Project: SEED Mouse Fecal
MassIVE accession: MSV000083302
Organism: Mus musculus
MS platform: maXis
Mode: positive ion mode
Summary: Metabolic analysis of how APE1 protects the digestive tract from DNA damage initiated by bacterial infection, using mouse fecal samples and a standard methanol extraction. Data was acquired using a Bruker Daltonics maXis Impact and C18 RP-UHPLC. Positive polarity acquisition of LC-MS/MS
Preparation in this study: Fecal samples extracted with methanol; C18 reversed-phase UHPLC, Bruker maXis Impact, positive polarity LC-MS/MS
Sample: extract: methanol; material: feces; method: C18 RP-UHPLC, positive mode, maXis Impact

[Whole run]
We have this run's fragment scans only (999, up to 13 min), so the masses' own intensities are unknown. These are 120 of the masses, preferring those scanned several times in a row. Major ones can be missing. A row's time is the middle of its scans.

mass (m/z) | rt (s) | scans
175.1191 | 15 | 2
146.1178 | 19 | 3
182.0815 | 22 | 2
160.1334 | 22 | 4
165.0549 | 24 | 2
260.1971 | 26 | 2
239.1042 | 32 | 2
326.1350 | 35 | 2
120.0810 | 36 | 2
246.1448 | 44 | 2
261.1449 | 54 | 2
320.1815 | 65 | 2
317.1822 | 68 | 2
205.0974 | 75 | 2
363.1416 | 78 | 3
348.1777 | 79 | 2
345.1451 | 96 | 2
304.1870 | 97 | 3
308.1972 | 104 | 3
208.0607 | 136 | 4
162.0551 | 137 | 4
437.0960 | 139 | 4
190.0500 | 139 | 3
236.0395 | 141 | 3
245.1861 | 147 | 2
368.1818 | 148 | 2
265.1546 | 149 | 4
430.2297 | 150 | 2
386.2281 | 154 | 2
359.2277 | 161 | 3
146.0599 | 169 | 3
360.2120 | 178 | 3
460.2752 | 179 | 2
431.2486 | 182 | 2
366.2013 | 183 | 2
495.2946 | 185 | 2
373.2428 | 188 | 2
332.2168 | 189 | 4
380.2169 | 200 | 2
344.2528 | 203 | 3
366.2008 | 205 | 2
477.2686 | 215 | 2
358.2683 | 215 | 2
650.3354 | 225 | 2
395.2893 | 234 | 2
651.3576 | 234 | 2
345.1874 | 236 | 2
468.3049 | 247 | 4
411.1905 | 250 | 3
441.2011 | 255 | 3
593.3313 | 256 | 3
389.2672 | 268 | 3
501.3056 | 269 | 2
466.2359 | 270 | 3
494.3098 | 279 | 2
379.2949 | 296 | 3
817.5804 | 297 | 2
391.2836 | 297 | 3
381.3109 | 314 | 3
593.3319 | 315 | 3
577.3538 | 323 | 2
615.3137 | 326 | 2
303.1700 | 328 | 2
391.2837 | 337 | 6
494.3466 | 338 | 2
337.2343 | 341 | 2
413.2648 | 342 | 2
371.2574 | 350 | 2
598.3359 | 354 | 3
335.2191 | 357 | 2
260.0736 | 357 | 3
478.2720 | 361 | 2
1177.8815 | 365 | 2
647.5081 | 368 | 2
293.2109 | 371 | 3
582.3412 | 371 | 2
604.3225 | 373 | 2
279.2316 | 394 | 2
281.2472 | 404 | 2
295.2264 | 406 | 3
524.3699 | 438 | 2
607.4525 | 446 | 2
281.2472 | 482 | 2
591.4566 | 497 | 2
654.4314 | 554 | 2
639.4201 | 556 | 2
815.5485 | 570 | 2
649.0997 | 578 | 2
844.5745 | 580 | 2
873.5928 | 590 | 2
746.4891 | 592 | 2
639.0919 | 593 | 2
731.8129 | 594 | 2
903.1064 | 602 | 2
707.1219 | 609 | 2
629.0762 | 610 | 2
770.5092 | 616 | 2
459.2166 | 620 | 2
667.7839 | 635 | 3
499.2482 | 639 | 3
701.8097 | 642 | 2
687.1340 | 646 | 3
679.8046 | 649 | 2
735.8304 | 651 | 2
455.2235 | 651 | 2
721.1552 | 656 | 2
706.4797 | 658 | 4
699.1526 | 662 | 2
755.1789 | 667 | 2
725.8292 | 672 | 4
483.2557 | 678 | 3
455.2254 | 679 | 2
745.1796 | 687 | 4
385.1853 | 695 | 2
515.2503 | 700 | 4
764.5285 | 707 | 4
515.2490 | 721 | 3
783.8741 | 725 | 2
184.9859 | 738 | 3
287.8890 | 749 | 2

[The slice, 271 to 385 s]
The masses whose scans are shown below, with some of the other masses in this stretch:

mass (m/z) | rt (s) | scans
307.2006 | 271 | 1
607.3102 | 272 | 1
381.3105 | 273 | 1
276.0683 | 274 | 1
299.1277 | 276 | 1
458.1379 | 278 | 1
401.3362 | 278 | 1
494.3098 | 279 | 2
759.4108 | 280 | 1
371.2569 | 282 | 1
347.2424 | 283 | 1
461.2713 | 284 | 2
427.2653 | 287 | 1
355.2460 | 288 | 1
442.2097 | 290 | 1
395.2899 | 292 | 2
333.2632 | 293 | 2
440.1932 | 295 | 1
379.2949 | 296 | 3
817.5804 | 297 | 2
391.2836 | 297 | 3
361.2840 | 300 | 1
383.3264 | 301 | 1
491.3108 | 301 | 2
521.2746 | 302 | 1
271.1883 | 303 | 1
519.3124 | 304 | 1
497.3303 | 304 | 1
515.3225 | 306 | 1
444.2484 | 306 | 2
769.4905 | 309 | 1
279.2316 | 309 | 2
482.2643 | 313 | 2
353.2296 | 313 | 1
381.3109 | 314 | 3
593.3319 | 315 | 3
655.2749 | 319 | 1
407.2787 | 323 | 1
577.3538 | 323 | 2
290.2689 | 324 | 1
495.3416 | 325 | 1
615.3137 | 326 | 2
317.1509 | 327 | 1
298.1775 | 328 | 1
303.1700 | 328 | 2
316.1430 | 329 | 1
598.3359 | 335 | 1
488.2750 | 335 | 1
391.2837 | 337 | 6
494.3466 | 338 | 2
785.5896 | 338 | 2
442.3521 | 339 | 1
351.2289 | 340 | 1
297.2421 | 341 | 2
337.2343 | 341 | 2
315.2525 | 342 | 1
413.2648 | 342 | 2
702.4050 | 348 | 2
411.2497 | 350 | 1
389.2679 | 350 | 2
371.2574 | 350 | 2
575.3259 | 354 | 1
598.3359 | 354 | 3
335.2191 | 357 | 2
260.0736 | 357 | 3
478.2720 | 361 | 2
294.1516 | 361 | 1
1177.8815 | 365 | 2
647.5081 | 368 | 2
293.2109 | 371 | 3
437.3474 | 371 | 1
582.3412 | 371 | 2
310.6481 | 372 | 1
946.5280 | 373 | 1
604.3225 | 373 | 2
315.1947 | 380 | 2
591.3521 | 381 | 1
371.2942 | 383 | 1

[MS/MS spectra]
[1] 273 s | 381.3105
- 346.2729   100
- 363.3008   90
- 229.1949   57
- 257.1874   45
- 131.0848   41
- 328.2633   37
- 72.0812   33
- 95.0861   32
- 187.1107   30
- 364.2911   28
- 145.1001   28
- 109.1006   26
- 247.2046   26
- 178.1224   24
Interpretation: Tentative composition C22H41N2O3+. Confidence 0.69.
Peak assignments:
72.0812 C4H10N+
95.0861 C7H11+
109.1006 C8H13+
131.0848 C10H11+
145.1001 C11H13+
178.1224 C11H16NO+
187.1107 C13H15O+
247.2046 C17H27O+
328.2633 C22H34NO+ (loss of 2 H2O + NH3)
346.2729 C22H36NO2+ (loss of H2O + NH3)
363.3008 C22H39N2O2+ (loss of H2O)

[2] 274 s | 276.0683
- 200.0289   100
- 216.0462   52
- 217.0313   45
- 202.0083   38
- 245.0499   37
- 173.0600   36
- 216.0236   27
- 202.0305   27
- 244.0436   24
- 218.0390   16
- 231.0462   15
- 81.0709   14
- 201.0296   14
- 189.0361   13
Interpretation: Tentative composition C14H14NO3S+. Confidence 0.89.
Peak assignments:
173.0600 C11H9O2+
189.0361 C11H9OS+ (loss of C3H5NO2)
200.0289 C12H8OS+•
202.0083 C11H6O2S+•
216.0236 C12H8O2S+•
217.0313 C12H9O2S+ (loss of C2H5NO)
218.0390 C12H10O2S+•
244.0436 C13H10NO2S+ (loss of CH4O)
245.0499 C13H11NO2S+•

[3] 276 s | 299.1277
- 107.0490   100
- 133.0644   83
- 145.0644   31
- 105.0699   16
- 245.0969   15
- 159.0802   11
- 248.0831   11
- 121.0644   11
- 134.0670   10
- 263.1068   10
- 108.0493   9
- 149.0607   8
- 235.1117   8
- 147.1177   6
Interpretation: Tentative: Enterolactone (C18H18O4, [M+H]+), O=C1OCC(Cc2cccc(O)c2)C1Cc1cccc(O)c1, or a close isomer.
Peak assignments:
105.0699 C8H9+
107.0490 C7H7O+
121.0644 C8H9O+
133.0644 C9H9O+
145.0644 C10H9O+
159.0802 C11H11O+
235.1117 C17H15O+ (loss of CH2O2 + H2O)
245.0969 C18H13O+ (loss of 3 H2O)
248.0831 C17H12O2+•
263.1068 C18H15O2+ (loss of 2 H2O)

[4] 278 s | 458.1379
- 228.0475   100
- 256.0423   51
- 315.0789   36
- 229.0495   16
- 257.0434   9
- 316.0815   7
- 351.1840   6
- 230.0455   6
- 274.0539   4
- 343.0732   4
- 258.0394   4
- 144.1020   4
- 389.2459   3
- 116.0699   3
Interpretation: Tentative formulas, best first: C22H24N3O6S+ 0.22.

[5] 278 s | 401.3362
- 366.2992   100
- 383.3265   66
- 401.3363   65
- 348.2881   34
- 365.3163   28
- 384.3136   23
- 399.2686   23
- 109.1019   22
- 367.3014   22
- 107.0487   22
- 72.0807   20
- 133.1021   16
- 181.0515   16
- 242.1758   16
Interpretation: Likely formula C22H44N2O4 ([M+H]+, ion C22H45N2O4+). Confidence 0.92.
Peak assignments:
72.0807 C4H10N+
107.0487 C7H7O+
109.1019 C8H13+
242.1758 C13H24NO3+
348.2881 C22H38NO2+ (loss of 2 H2O + NH3)
365.3163 C22H41N2O2+ (loss of 2 H2O)
366.2992 C22H40NO3+ (loss of H2O + NH3)
383.3265 C22H43N2O3+ (loss of H2O)
401.3363 precursor

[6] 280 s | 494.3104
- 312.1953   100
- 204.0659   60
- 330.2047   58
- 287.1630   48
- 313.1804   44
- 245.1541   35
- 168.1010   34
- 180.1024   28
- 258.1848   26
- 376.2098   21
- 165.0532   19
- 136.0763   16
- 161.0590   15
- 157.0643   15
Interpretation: Likely formula C27H43NO7 ([M+H]+, ion C27H44NO7+). This scan alone may not settle the call. Confidence 0.82.
Peak assignments:
136.0763 C8H10NO+
157.0643 C11H9O+
161.0590 C10H9O2+
168.1010 C9H14NO2+
180.1024 C10H14NO2+
204.0659 C11H10NO3+
245.1541 C16H21O2+
258.1848 C17H24NO+
287.1630 C18H23O3+
330.2047 C20H28NO3+

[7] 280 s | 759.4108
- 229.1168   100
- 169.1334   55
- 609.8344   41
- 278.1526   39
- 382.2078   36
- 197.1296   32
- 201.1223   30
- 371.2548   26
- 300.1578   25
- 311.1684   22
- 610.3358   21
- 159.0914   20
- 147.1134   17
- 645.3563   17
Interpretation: Fragments with one fitting formula: 169.1334 C9H17N2O+, 159.0914 C10H11N2+. Possible markers: 159.0914 (tryptophan immonium).

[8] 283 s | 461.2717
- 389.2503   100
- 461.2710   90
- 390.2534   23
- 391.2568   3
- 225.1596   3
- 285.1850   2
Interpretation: Likely formula C21H42O9 ([M+Na]+, ion C21H42NaO9+). Confidence 0.78.
Structure candidates for C21H42O9 [M+Na]+, most likely first:
CC(O)COC(C)COC(C)COC(C)COC(C)COC(C)COCCC(=O)O 0.24
CC(O)COC(C)COC(C)COC(C)COC(C)COC(C)COC(C)C(=O)O (in silico) 0.11
not listed 0.65
Peak assignments:
389.2503 C18H38NaO7+ (loss of C3H4O2)
461.2710 precursor

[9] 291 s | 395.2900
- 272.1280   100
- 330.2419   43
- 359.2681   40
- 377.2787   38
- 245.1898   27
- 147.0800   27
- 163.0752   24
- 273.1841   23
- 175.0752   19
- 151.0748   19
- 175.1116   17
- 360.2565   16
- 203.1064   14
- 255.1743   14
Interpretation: Likely formula C22H38N2O4 ([M+H]+, ion C22H39N2O4+). This scan alone may not settle the call. Confidence 0.74.
Peak assignments:
147.0800 C10H11O+
151.0748 C9H11O2+
163.0752 C10H11O2+
175.0752 C11H11O2+
175.1116 C12H15O+
203.1064 C13H15O2+
245.1898 C17H25O+
330.2419 C21H32NO2+
359.2681 C22H35N2O2+ (loss of 2 H2O)
377.2787 C22H37N2O3+ (loss of H2O)

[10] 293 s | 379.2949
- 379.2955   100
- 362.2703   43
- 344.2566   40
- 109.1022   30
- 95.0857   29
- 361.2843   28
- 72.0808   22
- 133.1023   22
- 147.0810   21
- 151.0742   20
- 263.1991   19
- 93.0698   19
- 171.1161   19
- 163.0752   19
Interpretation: Tentative composition C22H39N2O3+. Confidence 0.69.
Peak assignments:
72.0808 C4H10N+
93.0698 C7H9+
95.0857 C7H11+
147.0810 C10H11O+
163.0752 C10H11O2+
171.1161 C13H15+
344.2566 C22H34NO2+ (loss of H2O + NH3)
361.2843 C22H37N2O2+ (loss of H2O)
362.2703 C22H36NO3+ (loss of NH3)
379.2955 precursor

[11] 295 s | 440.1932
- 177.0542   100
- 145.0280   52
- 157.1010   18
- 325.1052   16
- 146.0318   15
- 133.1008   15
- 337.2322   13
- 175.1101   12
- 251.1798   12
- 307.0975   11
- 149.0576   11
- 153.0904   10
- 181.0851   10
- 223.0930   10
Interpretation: Fragments with one fitting formula: 157.1010 C12H13+, 133.1008 C10H13+.

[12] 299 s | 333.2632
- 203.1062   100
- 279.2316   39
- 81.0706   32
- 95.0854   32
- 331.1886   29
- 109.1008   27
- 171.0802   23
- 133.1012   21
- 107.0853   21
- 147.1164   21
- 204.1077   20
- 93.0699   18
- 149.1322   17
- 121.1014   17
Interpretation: Likely formula C18H36O5 ([M+H]+, ion C18H37O5+). Confidence 0.86.
Peak assignments:
81.0706 C6H9+
93.0699 C7H9+
95.0854 C7H11+
107.0853 C8H11+
109.1008 C8H13+
121.1014 C9H13+
133.1012 C10H13+
147.1164 C11H15+
149.1322 C11H17+
279.2316 C18H31O2+ (loss of 3 H2O)

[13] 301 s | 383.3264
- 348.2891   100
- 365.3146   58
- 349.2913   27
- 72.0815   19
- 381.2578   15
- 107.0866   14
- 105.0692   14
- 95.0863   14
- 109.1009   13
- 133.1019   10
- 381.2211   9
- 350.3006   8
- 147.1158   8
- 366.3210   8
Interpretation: Tentative composition C22H43N2O3+. Another ion of the same compound would help confirm this. Confidence 0.55.
Peak assignments:
72.0815 C4H10N+
95.0863 C7H11+
105.0692 C8H9+
109.1009 C8H13+
133.1019 C10H13+
147.1158 C11H15+
348.2891 C22H38NO2+ (loss of H2O + NH3)
365.3146 C22H41N2O2+ (loss of H2O)

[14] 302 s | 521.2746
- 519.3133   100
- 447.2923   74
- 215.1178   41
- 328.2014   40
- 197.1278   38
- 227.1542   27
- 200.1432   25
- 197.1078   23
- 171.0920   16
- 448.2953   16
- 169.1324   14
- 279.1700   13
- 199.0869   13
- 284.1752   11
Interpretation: Fragments with one fitting formula: 171.0920 C11H11N2+.

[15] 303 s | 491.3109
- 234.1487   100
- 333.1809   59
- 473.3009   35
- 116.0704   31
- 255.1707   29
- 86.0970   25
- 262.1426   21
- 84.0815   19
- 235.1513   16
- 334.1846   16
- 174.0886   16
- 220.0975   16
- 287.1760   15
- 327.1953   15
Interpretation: Tentative composition C27H43N2O6+. Confidence 0.69.
Peak assignments:
84.0815 C5H10N+
86.0970 C5H12N+
116.0704 C5H10NO2+
220.0975 C12H14NO3+
234.1487 C14H20NO2+
255.1707 C13H23N2O3+
262.1426 C15H20NO3+
287.1760 C17H23N2O2+
327.1953 C21H27O3+
333.1809 C18H25N2O4+
473.3009 C27H41N2O5+ (loss of H2O)

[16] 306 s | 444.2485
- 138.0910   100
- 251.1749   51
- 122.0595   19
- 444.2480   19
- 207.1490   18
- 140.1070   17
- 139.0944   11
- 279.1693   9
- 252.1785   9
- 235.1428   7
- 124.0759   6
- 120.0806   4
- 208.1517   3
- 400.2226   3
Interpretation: Fragments with one fitting formula: 140.1070 C8H14NO+, 124.0759 C7H10NO+.

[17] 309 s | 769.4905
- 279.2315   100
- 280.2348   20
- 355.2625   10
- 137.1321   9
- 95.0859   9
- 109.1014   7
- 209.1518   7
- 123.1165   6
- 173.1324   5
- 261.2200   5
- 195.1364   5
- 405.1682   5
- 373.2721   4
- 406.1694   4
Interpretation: Fragments with one fitting formula: 173.1324 C13H17+, 137.1321 C10H17+, 123.1165 C9H15+, 109.1014 C8H13+, 95.0859 C7H11+.

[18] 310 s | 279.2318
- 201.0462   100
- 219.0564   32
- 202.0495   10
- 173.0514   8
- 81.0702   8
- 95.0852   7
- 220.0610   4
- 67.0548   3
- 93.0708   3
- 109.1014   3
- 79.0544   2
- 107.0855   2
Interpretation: Composition C18H31O2+; not identified further. This scan alone may not settle the call. Some main peaks are unassigned, so the spectrum may be mixed.

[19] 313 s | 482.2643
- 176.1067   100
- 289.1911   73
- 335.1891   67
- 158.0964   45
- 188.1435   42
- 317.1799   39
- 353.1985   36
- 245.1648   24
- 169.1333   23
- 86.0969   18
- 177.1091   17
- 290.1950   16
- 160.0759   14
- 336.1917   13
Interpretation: Fragments with one fitting formula: 169.1333 C9H17N2O+, 158.0964 C11H12N+, 86.0969 C5H12N+. Possible markers: 86.0969 (leucine or isoleucine immonium). Tentative formulas, best first: C27H36N3O5+ 0.39.

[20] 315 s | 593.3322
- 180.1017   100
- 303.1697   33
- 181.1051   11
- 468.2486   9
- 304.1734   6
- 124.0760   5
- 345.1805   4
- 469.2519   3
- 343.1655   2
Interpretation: [M+H]+ of C33H44N4O6; best candidate, uncertain: Urobilinogen, CCC1=C(C)C(Cc2[nH]c(Cc3[nH]c(CC4NC(=O)C(C)=C4CC)c(C)c3CCC(=O)O)c(CCC(=O)O)c2C)NC1=O. Confidence 0.65.
Structure candidates for C33H44N4O6 [M+H]+, most likely first:
Urobilinogen, CCC1=C(C)C(Cc2[nH]c(Cc3[nH]c(CC4NC(=O)C(C)=C4CC)c(C)c3CCC(=O)O)c(CCC(=O)O)c2C)NC1=O 0.65
CCC1=C(C)C(Cc2[nH]c(Cc3[nH]c(CC4NC(=O)C(CC)=C4C)c(C)c3CCC(=O)O)c(CCC(=O)O)c2C)NC1=O 0.06
not listed 0.29
Peak assignments:
124.0760 C7H10NO+
180.1017 C10H14NO2+
303.1697 C17H23N2O3+
468.2486 C26H34N3O5+

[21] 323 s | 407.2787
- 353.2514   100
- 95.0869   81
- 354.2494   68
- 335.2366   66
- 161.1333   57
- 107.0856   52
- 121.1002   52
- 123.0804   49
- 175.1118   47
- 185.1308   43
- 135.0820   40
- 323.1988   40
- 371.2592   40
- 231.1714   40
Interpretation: Composition C24H39O5+; not identified further.

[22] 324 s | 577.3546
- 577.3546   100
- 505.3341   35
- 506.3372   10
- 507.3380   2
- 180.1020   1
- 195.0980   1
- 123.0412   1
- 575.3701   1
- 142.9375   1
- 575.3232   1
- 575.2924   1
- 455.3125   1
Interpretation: Likely formula C27H54O11 ([M+Na]+, ion C27H54NaO11+). Another ion of the same compound would help confirm this. Confidence 0.74.
Peak assignments:
505.3341 C24H50NaO9+ (loss of C3H4O2)
577.3546 precursor

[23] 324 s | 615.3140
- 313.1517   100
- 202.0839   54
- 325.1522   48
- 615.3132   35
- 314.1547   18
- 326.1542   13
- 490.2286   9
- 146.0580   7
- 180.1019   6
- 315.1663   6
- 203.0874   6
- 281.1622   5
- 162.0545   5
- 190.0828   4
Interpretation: [M+Na]+ of C33H44N4O6; best candidate, uncertain: Urobilinogen, CCC1=C(C)C(Cc2[nH]c(Cc3[nH]c(CC4NC(=O)C(C)=C4CC)c(C)c3CCC(=O)O)c(CCC(=O)O)c2C)NC1=O. Confidence 0.56. Class: Tetrapyrroles and derivatives.
Structure candidates for C33H44N4O6 [M+Na]+, most likely first:
Urobilinogen, CCC1=C(C)C(Cc2[nH]c(Cc3[nH]c(CC4NC(=O)C(C)=C4CC)c(C)c3CCC(=O)O)c(CCC(=O)O)c2C)NC1=O 0.56
CCC1=C(C)C(Cc2[nH]c(Cc3[nH]c(CC4NC(=O)C(CC)=C4C)c(C)c3CCC(=O)O)c(CCC(=O)O)c2C)NC1=O 0.16
not listed 0.28
Peak assignments:
146.0580 C7H9NNaO+
162.0545 C9H8NO2+
180.1019 C10H14NO2+
202.0839 C10H13NNaO2+
281.1622 C16H22N2NaO+
325.1522 C17H22N2NaO3+
615.3132 precursor

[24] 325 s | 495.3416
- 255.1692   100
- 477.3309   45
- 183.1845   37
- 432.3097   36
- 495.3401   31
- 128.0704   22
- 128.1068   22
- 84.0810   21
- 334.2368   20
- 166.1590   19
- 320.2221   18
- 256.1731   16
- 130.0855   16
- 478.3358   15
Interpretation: Tentative composition C27H47N2O6+. Confidence 0.83.
Peak assignments:
84.0810 C5H10N+
128.0704 C6H10NO2+
128.1068 C7H14NO+
130.0855 C6H12NO2+
166.1590 C11H20N+
255.1692 C13H23N2O3+
320.2221 C19H30NO3+
334.2368 C20H32NO3+
432.3097 C26H42NO4+ (loss of CH5NO2)
477.3309 C27H45N2O5+ (loss of H2O)

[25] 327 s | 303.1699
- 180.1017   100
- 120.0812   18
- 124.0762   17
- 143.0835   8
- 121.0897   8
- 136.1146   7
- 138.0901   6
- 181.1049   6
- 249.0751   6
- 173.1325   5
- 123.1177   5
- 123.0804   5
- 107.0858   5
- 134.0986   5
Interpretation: Tentative composition C17H23N2O3+. Confidence 0.53.
Peak assignments:
107.0858 C8H11+
120.0812 C8H10N+
123.0804 C8H11O+
123.1177 C9H15+
124.0762 C7H10NO+
173.1325 C13H17+
180.1017 C10H14NO2+

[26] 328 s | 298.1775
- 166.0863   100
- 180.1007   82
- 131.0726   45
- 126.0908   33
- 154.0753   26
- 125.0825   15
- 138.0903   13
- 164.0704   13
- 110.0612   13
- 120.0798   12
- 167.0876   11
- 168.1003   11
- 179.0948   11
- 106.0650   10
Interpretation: Fragments with one fitting formula: 106.0650 C7H8N+.

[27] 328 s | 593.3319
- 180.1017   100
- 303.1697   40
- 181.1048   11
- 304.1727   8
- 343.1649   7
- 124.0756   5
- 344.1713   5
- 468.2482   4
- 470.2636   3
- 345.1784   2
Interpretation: [M+H]+ of C33H44N4O6; best candidate, uncertain: Urobilinogen, CCC1=C(C)C(Cc2[nH]c(Cc3[nH]c(CC4NC(=O)C(C)=C4CC)c(C)c3CCC(=O)O)c(CCC(=O)O)c2C)NC1=O. Confidence 0.65.
Structure candidates for C33H44N4O6 [M+H]+, most likely first:
Urobilinogen, CCC1=C(C)C(Cc2[nH]c(Cc3[nH]c(CC4NC(=O)C(C)=C4CC)c(C)c3CCC(=O)O)c(CCC(=O)O)c2C)NC1=O 0.65
CCC1=C(C)C(Cc2[nH]c(Cc3[nH]c(CC4NC(=O)C(CC)=C4C)c(C)c3CCC(=O)O)c(CCC(=O)O)c2C)NC1=O 0.06
not listed 0.29
Peak assignments:
124.0756 C7H10NO+
180.1017 C10H14NO2+
303.1697 C17H23N2O3+
343.1649 C19H23N2O4+
468.2482 C26H34N3O5+

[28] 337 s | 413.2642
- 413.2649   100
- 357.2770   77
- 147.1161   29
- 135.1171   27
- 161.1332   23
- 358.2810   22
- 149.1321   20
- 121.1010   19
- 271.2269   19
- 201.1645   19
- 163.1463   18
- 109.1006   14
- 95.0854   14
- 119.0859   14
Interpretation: Tentative composition C24H38NaO4+. Confidence 0.74.
Structure candidates for C24H38O4 [M+Na]+, most likely first:
CC(CCC(=O)O)C1CCC2C3CC(=O)C4CC(O)CCC4(C)C3CCC12C 0.10
7alpha-hydroxy-3-oxo-5beta-cholan-24-oate, CC(CCC(=O)O)C1CCC2C3C(O)CC4CC(=O)CCC4(C)C3CCC12C 0.08
Apocholic acid, CC(CCC(=O)O)C1CCC2=C3CCC4CC(O)CCC4(C)C3CC(O)C21C 0.08
not listed 0.74
Peak assignments:
95.0854 C7H11+
109.1006 C8H13+
119.0859 C9H11+
121.1010 C9H13+
135.1171 C10H15+
147.1161 C11H15+
149.1321 C11H17+
161.1332 C12H17+
201.1645 C15H21+
271.2269 C16H31O3+
413.2649 precursor

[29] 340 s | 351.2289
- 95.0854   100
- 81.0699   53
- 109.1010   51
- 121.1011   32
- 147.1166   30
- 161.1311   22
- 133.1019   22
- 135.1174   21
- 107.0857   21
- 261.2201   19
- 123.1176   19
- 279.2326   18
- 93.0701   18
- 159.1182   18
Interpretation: Fragments with one fitting formula: 147.1166 C11H15+, 135.1174 C10H15+, 121.1011 C9H13+, 109.1010 C8H13+, 107.0857 C8H11+, 95.0854 C7H11+, 93.0701 C7H9+, 81.0699 C6H9+.

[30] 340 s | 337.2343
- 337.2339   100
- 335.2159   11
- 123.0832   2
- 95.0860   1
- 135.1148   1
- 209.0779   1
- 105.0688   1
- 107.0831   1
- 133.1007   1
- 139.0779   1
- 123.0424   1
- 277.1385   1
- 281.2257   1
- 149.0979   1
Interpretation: Tentative composition C18H34NaO4+.

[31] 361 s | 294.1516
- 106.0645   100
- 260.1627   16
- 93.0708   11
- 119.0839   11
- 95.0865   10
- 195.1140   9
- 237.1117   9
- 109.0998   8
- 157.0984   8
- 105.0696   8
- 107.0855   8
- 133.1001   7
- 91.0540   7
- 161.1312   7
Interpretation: Tentative composition C16H24NO2S+. This scan alone may not settle the call. Confidence 0.79.
Peak assignments:
91.0540 C7H7+
93.0708 C7H9+
105.0696 C8H9+
106.0645 C7H8N+
107.0855 C8H11+

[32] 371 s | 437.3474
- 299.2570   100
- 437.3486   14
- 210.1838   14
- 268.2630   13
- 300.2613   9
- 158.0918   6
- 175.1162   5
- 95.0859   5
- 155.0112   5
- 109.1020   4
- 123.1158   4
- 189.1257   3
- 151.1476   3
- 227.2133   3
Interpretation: Likely the lipid FA 18:2 amide of arginine (C24H44N4O3, [M+H]+). Confidence 0.85.
Peak assignments:
95.0859 C7H11+
109.1020 C8H13+
158.0918 C6H12N3O2+
268.2630 C17H34NO+
299.2570 C18H35O3+
437.3486 precursor

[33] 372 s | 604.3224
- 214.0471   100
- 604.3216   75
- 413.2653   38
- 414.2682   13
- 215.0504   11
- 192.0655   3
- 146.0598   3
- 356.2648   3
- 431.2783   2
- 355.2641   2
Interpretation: Tentative composition C34H47NNaO7+. Confidence 0.64.
Structure candidates for C34H47NO7 [M+Na]+, most likely first:
CC(CCC(=O)O)C1CCC2C3C(O)CC4CC(OC(=O)CC5C(=O)Nc6ccccc65)CCC4(C)C3CC(O)C12C (in silico) 0.23
not listed 0.77
Peak assignments:
214.0471 C10H9NNaO3+
413.2653 C24H38NaO4+
604.3216 precursor

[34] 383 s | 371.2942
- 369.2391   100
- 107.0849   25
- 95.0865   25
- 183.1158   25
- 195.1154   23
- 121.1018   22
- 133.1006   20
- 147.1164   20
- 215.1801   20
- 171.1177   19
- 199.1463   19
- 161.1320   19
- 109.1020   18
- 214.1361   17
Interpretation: Composition C25H39O2+; not identified further. This scan alone may not settle the call.

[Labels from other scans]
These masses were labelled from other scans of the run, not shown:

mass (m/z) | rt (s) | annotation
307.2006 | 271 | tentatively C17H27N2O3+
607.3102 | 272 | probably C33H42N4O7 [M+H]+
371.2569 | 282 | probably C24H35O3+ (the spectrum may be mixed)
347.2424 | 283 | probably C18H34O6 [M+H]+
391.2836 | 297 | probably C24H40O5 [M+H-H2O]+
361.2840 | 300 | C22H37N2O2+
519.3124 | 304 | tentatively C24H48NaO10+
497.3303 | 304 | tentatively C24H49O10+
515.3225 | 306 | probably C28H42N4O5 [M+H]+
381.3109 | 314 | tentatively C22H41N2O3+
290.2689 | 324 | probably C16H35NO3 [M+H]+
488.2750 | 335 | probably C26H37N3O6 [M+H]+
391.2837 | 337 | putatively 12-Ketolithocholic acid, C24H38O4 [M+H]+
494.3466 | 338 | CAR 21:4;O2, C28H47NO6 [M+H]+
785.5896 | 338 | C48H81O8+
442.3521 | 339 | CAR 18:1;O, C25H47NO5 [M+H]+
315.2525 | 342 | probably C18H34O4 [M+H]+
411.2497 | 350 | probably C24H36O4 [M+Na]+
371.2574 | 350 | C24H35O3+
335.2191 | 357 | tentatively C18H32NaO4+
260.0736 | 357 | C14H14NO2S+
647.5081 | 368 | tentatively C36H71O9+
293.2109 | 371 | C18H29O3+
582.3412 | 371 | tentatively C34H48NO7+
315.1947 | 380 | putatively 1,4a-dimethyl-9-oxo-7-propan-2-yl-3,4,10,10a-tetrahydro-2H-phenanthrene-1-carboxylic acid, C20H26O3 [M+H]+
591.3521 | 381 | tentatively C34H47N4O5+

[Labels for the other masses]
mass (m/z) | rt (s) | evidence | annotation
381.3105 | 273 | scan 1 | tentatively C22H41N2O3+
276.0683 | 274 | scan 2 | tentatively C14H14NO3S+
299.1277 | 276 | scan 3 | tentatively Enterolactone or an isomer, C18H18O4 [M+H]+
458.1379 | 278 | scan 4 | unknown
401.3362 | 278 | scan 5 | probably C22H44N2O4 [M+H]+
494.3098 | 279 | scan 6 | probably C27H43NO7 [M+H]+
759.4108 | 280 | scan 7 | unknown
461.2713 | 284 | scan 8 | probably C21H42O9 [M+Na]+
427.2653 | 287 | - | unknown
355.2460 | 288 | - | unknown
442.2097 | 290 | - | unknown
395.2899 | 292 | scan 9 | probably C22H38N2O4 [M+H]+
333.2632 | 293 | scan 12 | probably C18H36O5 [M+H]+
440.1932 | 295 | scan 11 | unknown
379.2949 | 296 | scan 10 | tentatively C22H39N2O3+
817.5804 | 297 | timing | probably [2M+H]+ of the molecule that gives 391.2836 (C24H40O5)
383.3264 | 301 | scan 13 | tentatively C22H43N2O3+
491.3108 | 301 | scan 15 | tentatively C27H43N2O6+
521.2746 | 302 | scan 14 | unknown
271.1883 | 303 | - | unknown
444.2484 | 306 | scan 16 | unknown
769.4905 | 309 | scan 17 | unknown
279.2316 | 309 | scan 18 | probably C18H31O2+ (the spectrum may be mixed)
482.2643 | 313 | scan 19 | unknown
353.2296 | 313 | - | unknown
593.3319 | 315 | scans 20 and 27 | tentatively Urobilinogen, C33H44N4O6 [M+H]+
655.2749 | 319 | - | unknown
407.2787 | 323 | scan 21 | probably C24H39O5+
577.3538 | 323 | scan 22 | probably C27H54O11 [M+Na]+
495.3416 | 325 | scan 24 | tentatively C27H47N2O6+
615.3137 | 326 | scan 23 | tentatively Urobilinogen, C33H44N4O6 [M+Na]+
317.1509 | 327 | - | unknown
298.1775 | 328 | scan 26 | unknown
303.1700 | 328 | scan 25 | tentatively C17H23N2O3+
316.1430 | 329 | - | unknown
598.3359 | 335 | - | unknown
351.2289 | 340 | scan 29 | unknown
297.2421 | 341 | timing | probably [M+H-H2O]+ of the molecule that gives 315.2525 (C18H34O4)
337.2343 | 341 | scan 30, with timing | probably [M+Na]+ of the molecule that gives 315.2525 (C18H34O4)
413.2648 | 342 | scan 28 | tentatively C24H38NaO4+
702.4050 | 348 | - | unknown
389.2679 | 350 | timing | probably [M+H]+ of the molecule that gives 411.2497 (C24H36O4)
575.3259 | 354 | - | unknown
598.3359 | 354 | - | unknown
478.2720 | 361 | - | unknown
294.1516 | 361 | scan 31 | tentatively C16H24NO2S+
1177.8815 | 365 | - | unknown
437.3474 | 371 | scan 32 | likely FA 18:2 amide of arginine, C24H44N4O3 [M+H]+
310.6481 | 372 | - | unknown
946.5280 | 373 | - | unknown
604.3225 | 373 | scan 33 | tentatively C34H47NNaO7+
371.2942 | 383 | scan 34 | probably C25H39O2+

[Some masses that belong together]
- At 297 s, 2 masses probably come from one molecule, C24H40O5: 391.2836 [M+H-H2O]+ and 817.5804 [2M+H]+.
- At 342 s, 3 masses probably come from one molecule, C18H34O4: 315.2525 [M+H]+, 337.2343 [M+Na]+ and 297.2421 [M+H-H2O]+.
- At 350 s, 2 masses probably come from one molecule, C24H36O4: 411.2497 [M+Na]+ and 389.2679 [M+H]+.